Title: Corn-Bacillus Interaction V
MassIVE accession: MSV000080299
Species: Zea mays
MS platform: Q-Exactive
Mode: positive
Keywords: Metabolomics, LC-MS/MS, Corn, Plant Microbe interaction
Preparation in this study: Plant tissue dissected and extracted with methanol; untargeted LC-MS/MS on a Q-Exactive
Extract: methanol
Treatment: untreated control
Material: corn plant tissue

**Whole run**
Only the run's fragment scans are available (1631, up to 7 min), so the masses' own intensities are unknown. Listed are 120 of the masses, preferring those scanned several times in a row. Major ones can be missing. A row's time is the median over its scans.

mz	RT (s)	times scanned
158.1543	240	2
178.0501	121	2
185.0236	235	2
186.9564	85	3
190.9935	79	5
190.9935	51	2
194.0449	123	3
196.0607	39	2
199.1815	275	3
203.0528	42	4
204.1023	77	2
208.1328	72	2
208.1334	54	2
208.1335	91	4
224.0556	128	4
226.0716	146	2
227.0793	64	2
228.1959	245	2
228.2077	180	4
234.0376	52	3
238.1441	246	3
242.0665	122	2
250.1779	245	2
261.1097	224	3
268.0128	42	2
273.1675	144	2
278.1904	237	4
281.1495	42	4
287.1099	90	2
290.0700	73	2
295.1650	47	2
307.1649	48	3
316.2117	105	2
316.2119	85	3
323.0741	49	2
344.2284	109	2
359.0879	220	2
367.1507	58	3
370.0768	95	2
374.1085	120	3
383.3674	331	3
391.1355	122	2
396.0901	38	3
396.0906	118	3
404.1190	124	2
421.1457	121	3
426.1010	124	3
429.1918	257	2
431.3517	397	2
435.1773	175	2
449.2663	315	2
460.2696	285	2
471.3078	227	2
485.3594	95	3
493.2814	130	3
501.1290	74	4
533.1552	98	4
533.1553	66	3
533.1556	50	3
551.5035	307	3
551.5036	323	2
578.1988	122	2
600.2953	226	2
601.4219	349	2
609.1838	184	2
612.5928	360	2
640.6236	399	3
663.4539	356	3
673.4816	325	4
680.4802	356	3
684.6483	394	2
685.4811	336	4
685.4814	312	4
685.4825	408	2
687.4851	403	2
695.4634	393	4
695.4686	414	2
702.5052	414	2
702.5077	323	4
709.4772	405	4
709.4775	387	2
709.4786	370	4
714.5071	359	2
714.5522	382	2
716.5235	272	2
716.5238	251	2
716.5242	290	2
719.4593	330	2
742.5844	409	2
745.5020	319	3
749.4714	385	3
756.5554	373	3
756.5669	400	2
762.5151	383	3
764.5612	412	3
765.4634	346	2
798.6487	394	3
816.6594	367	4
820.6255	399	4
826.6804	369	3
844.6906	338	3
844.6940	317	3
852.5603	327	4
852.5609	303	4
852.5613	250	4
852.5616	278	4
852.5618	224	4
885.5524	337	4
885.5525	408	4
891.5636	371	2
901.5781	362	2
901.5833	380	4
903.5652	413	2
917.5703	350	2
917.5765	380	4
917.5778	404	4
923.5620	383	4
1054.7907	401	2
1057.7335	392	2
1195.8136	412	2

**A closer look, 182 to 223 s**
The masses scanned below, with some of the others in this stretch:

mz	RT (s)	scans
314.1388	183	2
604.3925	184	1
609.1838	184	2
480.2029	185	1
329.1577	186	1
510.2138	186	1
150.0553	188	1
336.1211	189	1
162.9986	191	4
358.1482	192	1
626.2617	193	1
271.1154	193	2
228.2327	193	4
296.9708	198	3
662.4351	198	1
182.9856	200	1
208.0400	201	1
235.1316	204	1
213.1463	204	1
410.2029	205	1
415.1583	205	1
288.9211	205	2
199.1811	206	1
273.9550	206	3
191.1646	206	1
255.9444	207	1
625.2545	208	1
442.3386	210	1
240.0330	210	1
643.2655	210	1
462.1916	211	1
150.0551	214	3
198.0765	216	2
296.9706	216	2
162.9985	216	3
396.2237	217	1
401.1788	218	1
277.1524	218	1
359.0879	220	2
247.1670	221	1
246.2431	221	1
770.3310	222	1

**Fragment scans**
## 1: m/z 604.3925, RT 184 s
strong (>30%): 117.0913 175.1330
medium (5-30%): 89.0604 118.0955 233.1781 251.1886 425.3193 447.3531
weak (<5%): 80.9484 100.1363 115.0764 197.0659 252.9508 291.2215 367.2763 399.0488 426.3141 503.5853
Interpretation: Ion C27H58NO13+, likely [M+NH4]+ of C27H54O13; structure open.
Fragment ions: m/z 233.1781 C15H23NO+•; m/z 197.0659 C6H13O7+; m/z 175.1330 C9H19O3+; m/z 117.0913 C6H13O2+; m/z 115.0764 C6H11O2+; m/z 89.0604 C4H9O2+
Possible structures for C27H54O13 [M+NH4]+ (probability): 0.14 CC(O)COC(C)COC(C)COC(C)COC(C)COC(C)COC(C)COC1OC(CO)C(O)C(O)C1O (in silico); 0.04 CC(CO)OCC(C)OCC(C)OCC(C)OCC(C)OCC(C)OCC(C)OC1OC(CO)C(O)C(O)C1O (in silico); 0.82 something else

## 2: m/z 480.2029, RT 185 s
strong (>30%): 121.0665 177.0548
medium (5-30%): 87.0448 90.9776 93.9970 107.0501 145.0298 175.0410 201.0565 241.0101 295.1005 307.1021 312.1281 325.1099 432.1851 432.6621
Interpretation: Low-mass fragments fit 107.0501 C7H7O+, 87.0448 C4H7O2+.

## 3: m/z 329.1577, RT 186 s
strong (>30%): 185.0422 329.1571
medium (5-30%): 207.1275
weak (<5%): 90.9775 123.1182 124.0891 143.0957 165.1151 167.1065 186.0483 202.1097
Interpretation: Ion C14H26NaO7+, likely [M+Na]+ of C14H26O7; structure open.
Fragment ions: m/z 329.1571 C14H26NaO7+ precursor; m/z 185.0422 C6H10NaO5+ (loss of C8H16O2); m/z 167.1065 C10H15O2+

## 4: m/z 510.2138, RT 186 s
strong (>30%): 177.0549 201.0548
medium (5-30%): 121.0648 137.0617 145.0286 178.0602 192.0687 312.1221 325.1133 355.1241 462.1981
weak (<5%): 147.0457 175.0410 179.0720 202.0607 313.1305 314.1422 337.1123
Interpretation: [M+H]+ of C28H31NO8, probably Erythro-canabisine H, COc1cc(C(O)C(CO)Oc2ccc(C=CC(=O)NCCc3ccc(O)cc3)cc2OC)ccc1O.
Fragment ions: m/z 312.1221 C18H18NO4+ (piece *Oc1ccc(C=CC(=O)NCCc2ccc(O)cc2)cc1OC); m/z 201.0548 C12H9O3+; m/z 177.0549 C10H9O3+ feruloyl acylium; m/z 145.0286 C9H5O2+; m/z 121.0648 C8H9O+ (piece *CCc1ccc(O)cc1)
Possible structures for C28H31NO8 [M+H]+ (probability): 0.75 Erythro-canabisine H, COc1cc(C(O)C(CO)Oc2ccc(C=CC(=O)NCCc3ccc(O)cc3)cc2OC)ccc1O; 0.25 something else

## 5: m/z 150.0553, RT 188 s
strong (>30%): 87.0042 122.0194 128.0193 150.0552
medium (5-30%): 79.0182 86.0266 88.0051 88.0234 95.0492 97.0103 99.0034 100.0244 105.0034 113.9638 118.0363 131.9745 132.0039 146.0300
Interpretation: Ion formula C8H8NO2+; adduct and structure open. May be an in-source fragment. Much of the strong signal is not assigned to this ion.

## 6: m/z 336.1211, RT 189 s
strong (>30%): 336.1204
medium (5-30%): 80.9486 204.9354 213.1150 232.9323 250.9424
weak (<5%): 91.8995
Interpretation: Ion formula C18H19NNaO4+; adduct and structure open. This ion alone may not settle the call.

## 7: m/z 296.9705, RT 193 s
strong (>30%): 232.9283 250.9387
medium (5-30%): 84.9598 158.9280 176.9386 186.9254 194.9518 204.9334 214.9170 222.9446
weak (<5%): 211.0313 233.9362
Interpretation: Reads as inorganic or metal-containing ion.

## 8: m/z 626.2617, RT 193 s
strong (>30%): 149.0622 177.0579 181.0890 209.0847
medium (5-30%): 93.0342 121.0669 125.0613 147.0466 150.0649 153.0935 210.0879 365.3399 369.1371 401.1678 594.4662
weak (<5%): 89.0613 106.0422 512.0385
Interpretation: Tentative composition C33H40NO11+.
Fragment ions: m/z 209.0847 C14H11NO+•; m/z 181.0890 C13H11N+•; m/z 177.0579 C13H7N+•; m/z 93.0342 C6H5O+

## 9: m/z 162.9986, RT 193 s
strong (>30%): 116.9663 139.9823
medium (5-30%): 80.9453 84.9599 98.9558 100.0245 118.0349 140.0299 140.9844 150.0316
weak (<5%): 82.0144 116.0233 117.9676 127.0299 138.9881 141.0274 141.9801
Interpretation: Reads as inorganic or metal-containing ion.

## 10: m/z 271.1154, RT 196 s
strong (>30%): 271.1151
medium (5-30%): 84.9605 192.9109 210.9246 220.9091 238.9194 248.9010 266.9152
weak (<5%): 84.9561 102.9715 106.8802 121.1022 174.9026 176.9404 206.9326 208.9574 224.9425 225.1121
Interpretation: Reads as inorganic or metal-containing ion.

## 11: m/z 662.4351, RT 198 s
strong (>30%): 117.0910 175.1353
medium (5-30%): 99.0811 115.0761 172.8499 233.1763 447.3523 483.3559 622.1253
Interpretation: Low-mass fragments fit 115.0761 C6H11O2+, 99.0811 C6H11O+.

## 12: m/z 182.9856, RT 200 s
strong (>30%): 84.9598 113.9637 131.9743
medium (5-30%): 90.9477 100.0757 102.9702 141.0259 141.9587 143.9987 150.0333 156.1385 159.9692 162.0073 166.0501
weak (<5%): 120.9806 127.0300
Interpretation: Reads as inorganic or metal-containing ion.

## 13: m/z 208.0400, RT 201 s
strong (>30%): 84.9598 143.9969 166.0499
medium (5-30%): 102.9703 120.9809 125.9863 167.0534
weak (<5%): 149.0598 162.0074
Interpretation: Likely calcium adduct ion: CaC7H10N3O2+. A better scan would help confirm this.

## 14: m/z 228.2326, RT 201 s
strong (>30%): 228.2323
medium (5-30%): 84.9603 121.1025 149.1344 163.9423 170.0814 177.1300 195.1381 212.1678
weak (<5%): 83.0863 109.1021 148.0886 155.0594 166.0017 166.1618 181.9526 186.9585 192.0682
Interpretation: Tentative composition C14H30NO+. A better scan would help confirm this.

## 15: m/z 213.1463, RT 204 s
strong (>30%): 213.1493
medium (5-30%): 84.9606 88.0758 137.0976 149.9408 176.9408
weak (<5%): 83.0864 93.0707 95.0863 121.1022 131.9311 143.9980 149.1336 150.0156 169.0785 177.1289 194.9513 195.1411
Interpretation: No annotation.

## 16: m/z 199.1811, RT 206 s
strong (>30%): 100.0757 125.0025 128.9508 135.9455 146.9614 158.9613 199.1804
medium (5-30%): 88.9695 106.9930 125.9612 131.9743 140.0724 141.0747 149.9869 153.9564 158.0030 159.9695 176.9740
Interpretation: Tentative composition C11H23N2O+. The call may need more than this one scan. Much of the strong signal is not assigned to this ion.

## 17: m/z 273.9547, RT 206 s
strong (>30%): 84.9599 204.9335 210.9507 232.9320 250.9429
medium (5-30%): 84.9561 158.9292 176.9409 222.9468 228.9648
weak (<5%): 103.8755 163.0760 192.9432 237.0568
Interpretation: Reads as inorganic or metal-containing ion.

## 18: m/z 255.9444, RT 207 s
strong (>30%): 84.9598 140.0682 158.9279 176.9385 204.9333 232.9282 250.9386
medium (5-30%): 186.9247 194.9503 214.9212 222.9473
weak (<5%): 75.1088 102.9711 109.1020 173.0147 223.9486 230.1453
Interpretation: Reads as inorganic or metal-containing ion.

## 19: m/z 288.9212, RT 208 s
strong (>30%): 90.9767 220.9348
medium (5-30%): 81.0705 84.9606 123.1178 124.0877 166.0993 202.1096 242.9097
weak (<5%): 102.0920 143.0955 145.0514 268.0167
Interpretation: Reads as inorganic or metal-containing ion.

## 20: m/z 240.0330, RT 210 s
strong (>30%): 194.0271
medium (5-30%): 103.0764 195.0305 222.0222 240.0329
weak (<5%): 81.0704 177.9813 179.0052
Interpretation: Ion C10H10NO4S+, likely [M+H]+ of C10H9NO4S; structure open.
Fragment ions: m/z 240.0329 C10H10NO4S+ precursor; m/z 222.0222 C10H8NO3S+ (loss of H2O); m/z 194.0271 C9H8NO2S+ (loss of CH2O2)

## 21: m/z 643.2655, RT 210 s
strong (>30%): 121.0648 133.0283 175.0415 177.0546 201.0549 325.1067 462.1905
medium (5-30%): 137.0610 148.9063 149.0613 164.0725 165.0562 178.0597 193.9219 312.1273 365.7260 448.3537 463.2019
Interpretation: [M+H]+ of C36H38N2O9; best candidate, uncertain: Cannabisin E, COc1cc(C(O)C(Oc2ccc(C=CC(=O)NCCc3ccc(O)cc3)cc2OC)C(=O)NCCc2ccc(O)cc2)ccc1O.
Fragment ions: m/z 463.2019 C30H27N2O3+ (loss of C6H12O6); m/z 462.1905 C27H28NO6+ (loss of C9H11NO3); m/z 325.1067 C19H17O5+; m/z 312.1273 C11H22NO9+; m/z 201.0549 C12H9O3+; m/z 177.0546 C10H9O3+; m/z 133.0283 C8H5O2+; m/z 121.0648 C8H9O+
Possible structures for C36H38N2O9 [M+H]+ (probability): 0.60 Cannabisin E, COc1cc(C(O)C(Oc2ccc(C=CC(=O)NCCc3ccc(O)cc3)cc2OC)C(=O)NCCc2ccc(O)cc2)ccc1O; 0.11 COc1cc(C=CC(=O)NCCc2ccc(O)cc2)cc(OC(C(=O)NCCc2ccc(O)cc2)C(O)c2ccc(O)c(OC)c2)c1; 0.29 something else

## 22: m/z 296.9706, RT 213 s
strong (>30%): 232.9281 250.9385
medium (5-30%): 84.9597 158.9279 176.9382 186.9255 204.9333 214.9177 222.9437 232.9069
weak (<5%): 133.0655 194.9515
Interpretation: Reads as inorganic or metal-containing ion.

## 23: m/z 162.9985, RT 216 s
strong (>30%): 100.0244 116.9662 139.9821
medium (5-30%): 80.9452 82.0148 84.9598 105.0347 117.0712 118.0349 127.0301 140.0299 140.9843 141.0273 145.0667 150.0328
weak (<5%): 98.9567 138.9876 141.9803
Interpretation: Reads as inorganic or metal-containing ion. A better scan would help confirm this.

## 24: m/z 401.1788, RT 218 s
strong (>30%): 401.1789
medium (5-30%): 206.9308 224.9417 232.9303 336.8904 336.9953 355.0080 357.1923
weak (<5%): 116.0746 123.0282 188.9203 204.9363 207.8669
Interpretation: Ion formula C17H30NaO9+; adduct and structure open. This ion alone may not settle the call.

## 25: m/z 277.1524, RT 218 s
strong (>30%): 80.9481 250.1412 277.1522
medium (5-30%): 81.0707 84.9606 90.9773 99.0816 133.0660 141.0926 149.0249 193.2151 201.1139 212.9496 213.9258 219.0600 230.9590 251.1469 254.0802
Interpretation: Neutral losses: HCN to 250.1412. Low-mass fragments fit 81.0707 C6H9+.

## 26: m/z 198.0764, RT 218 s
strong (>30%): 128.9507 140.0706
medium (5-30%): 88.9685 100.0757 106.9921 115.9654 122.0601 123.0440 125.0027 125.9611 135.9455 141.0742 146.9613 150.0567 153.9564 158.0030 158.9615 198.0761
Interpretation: Tentative composition C9H12NO4+. The call may need more than this one scan.
Fragment ions: m/z 198.0761 C9H12NO4+ precursor; m/z 140.0706 C7H10NO2+ (loss of C2H2O2); m/z 123.0440 C7H7O2+ (loss of C2H5NO2); m/z 122.0601 C7H8NO+ (loss of C2H4O3); m/z 100.0757 C5H10NO+ (loss of C4H2O3)
Possible structures for C9H11NO4 [M+H]+ (probability): 0.12 2-hydroxy-N-(2-hydroxy-4-methoxyphenyl)acetamide, COc1ccc(NC(=O)CO)c(O)c1; 0.88 something else

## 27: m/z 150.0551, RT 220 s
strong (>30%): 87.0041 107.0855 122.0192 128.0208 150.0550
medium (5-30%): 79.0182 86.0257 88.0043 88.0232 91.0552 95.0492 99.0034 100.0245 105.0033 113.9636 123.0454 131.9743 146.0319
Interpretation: Ion formula C8H8NO2+; adduct and structure open. May be an in-source fragment. Much of the strong signal is not assigned to this ion.

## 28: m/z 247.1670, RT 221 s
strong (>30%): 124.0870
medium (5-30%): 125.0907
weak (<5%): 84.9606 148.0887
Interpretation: Tentative composition C12H19N6+. A better scan would help confirm this.
Fragment ions: m/z 124.0870 C6H10N3+ (loss of C6H9N3)

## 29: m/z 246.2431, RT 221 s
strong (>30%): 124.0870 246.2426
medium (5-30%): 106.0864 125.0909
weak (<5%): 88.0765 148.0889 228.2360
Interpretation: Ion formula C14H32NO2+; adduct and structure open.

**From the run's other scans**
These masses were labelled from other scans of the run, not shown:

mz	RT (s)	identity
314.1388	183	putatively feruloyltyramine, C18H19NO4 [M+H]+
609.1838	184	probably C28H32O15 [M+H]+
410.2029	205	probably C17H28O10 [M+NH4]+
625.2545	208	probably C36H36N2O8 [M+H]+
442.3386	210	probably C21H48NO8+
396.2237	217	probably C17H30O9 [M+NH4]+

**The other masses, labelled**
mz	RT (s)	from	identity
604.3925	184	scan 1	probably C27H54O13 [M+NH4]+
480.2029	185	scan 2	unlabelled
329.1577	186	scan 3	probably C14H26O7 [M+Na]+
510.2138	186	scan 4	likely Erythro-canabisine H, C28H31NO8 [M+H]+
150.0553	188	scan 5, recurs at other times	probably C8H8NO2+ (the spectrum may be mixed) (perhaps background, or a peak's tail)
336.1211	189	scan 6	probably C18H19NNaO4+
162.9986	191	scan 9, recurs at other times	probably an inorganic or metal-containing ion (perhaps background, or a peak's tail)
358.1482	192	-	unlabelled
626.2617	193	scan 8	tentatively C33H40NO11+
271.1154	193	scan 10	probably an inorganic or metal-containing ion
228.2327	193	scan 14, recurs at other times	tentatively C14H30NO+ (perhaps background, or a peak's tail)
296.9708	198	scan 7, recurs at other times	probably an inorganic or metal-containing ion (perhaps background, or a peak's tail)
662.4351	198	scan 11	unlabelled
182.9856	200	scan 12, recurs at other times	probably an inorganic or metal-containing ion (perhaps background, or a peak's tail)
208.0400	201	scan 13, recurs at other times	probably a calcium adduct ion (perhaps background, or a peak's tail)
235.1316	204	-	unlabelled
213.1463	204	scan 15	unlabelled
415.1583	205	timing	probably [M+Na]+ of the molecule that gives 410.2029 (C17H28O10)
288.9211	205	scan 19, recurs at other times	probably an inorganic or metal-containing ion (perhaps background, or a peak's tail)
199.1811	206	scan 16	tentatively C11H23N2O+ (the spectrum may be mixed)
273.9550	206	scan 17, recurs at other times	probably an inorganic or metal-containing ion (perhaps background, or a peak's tail)
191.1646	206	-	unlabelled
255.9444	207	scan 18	probably an inorganic or metal-containing ion
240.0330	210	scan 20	probably C10H9NO4S [M+H]+
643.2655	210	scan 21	tentatively Cannabisin E, C36H38N2O9 [M+H]+
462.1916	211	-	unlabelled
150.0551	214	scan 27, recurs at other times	probably C8H8NO2+ (the spectrum may be mixed) (perhaps background, or a peak's tail)
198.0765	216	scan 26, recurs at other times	tentatively C9H12NO4+ (perhaps background, or a peak's tail)
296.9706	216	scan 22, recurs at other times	probably an inorganic or metal-containing ion (perhaps background, or a peak's tail)
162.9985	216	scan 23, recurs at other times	probably an inorganic or metal-containing ion (perhaps background, or a peak's tail)
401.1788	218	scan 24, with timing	probably [M+Na]+ of the molecule that gives 396.2237 (C17H30O9)
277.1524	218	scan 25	unlabelled
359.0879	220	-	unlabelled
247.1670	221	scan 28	tentatively C12H19N6+
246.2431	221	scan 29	probably C14H32NO2+
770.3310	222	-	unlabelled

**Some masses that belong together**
- At 205 s, 2 masses probably come from one molecule, C17H28O10: 410.2029 [M+NH4]+ and 415.1583 [M+Na]+.
- At 217 s, 2 masses probably come from one molecule, C17H30O9: 396.2237 [M+NH4]+ and 401.1788 [M+Na]+.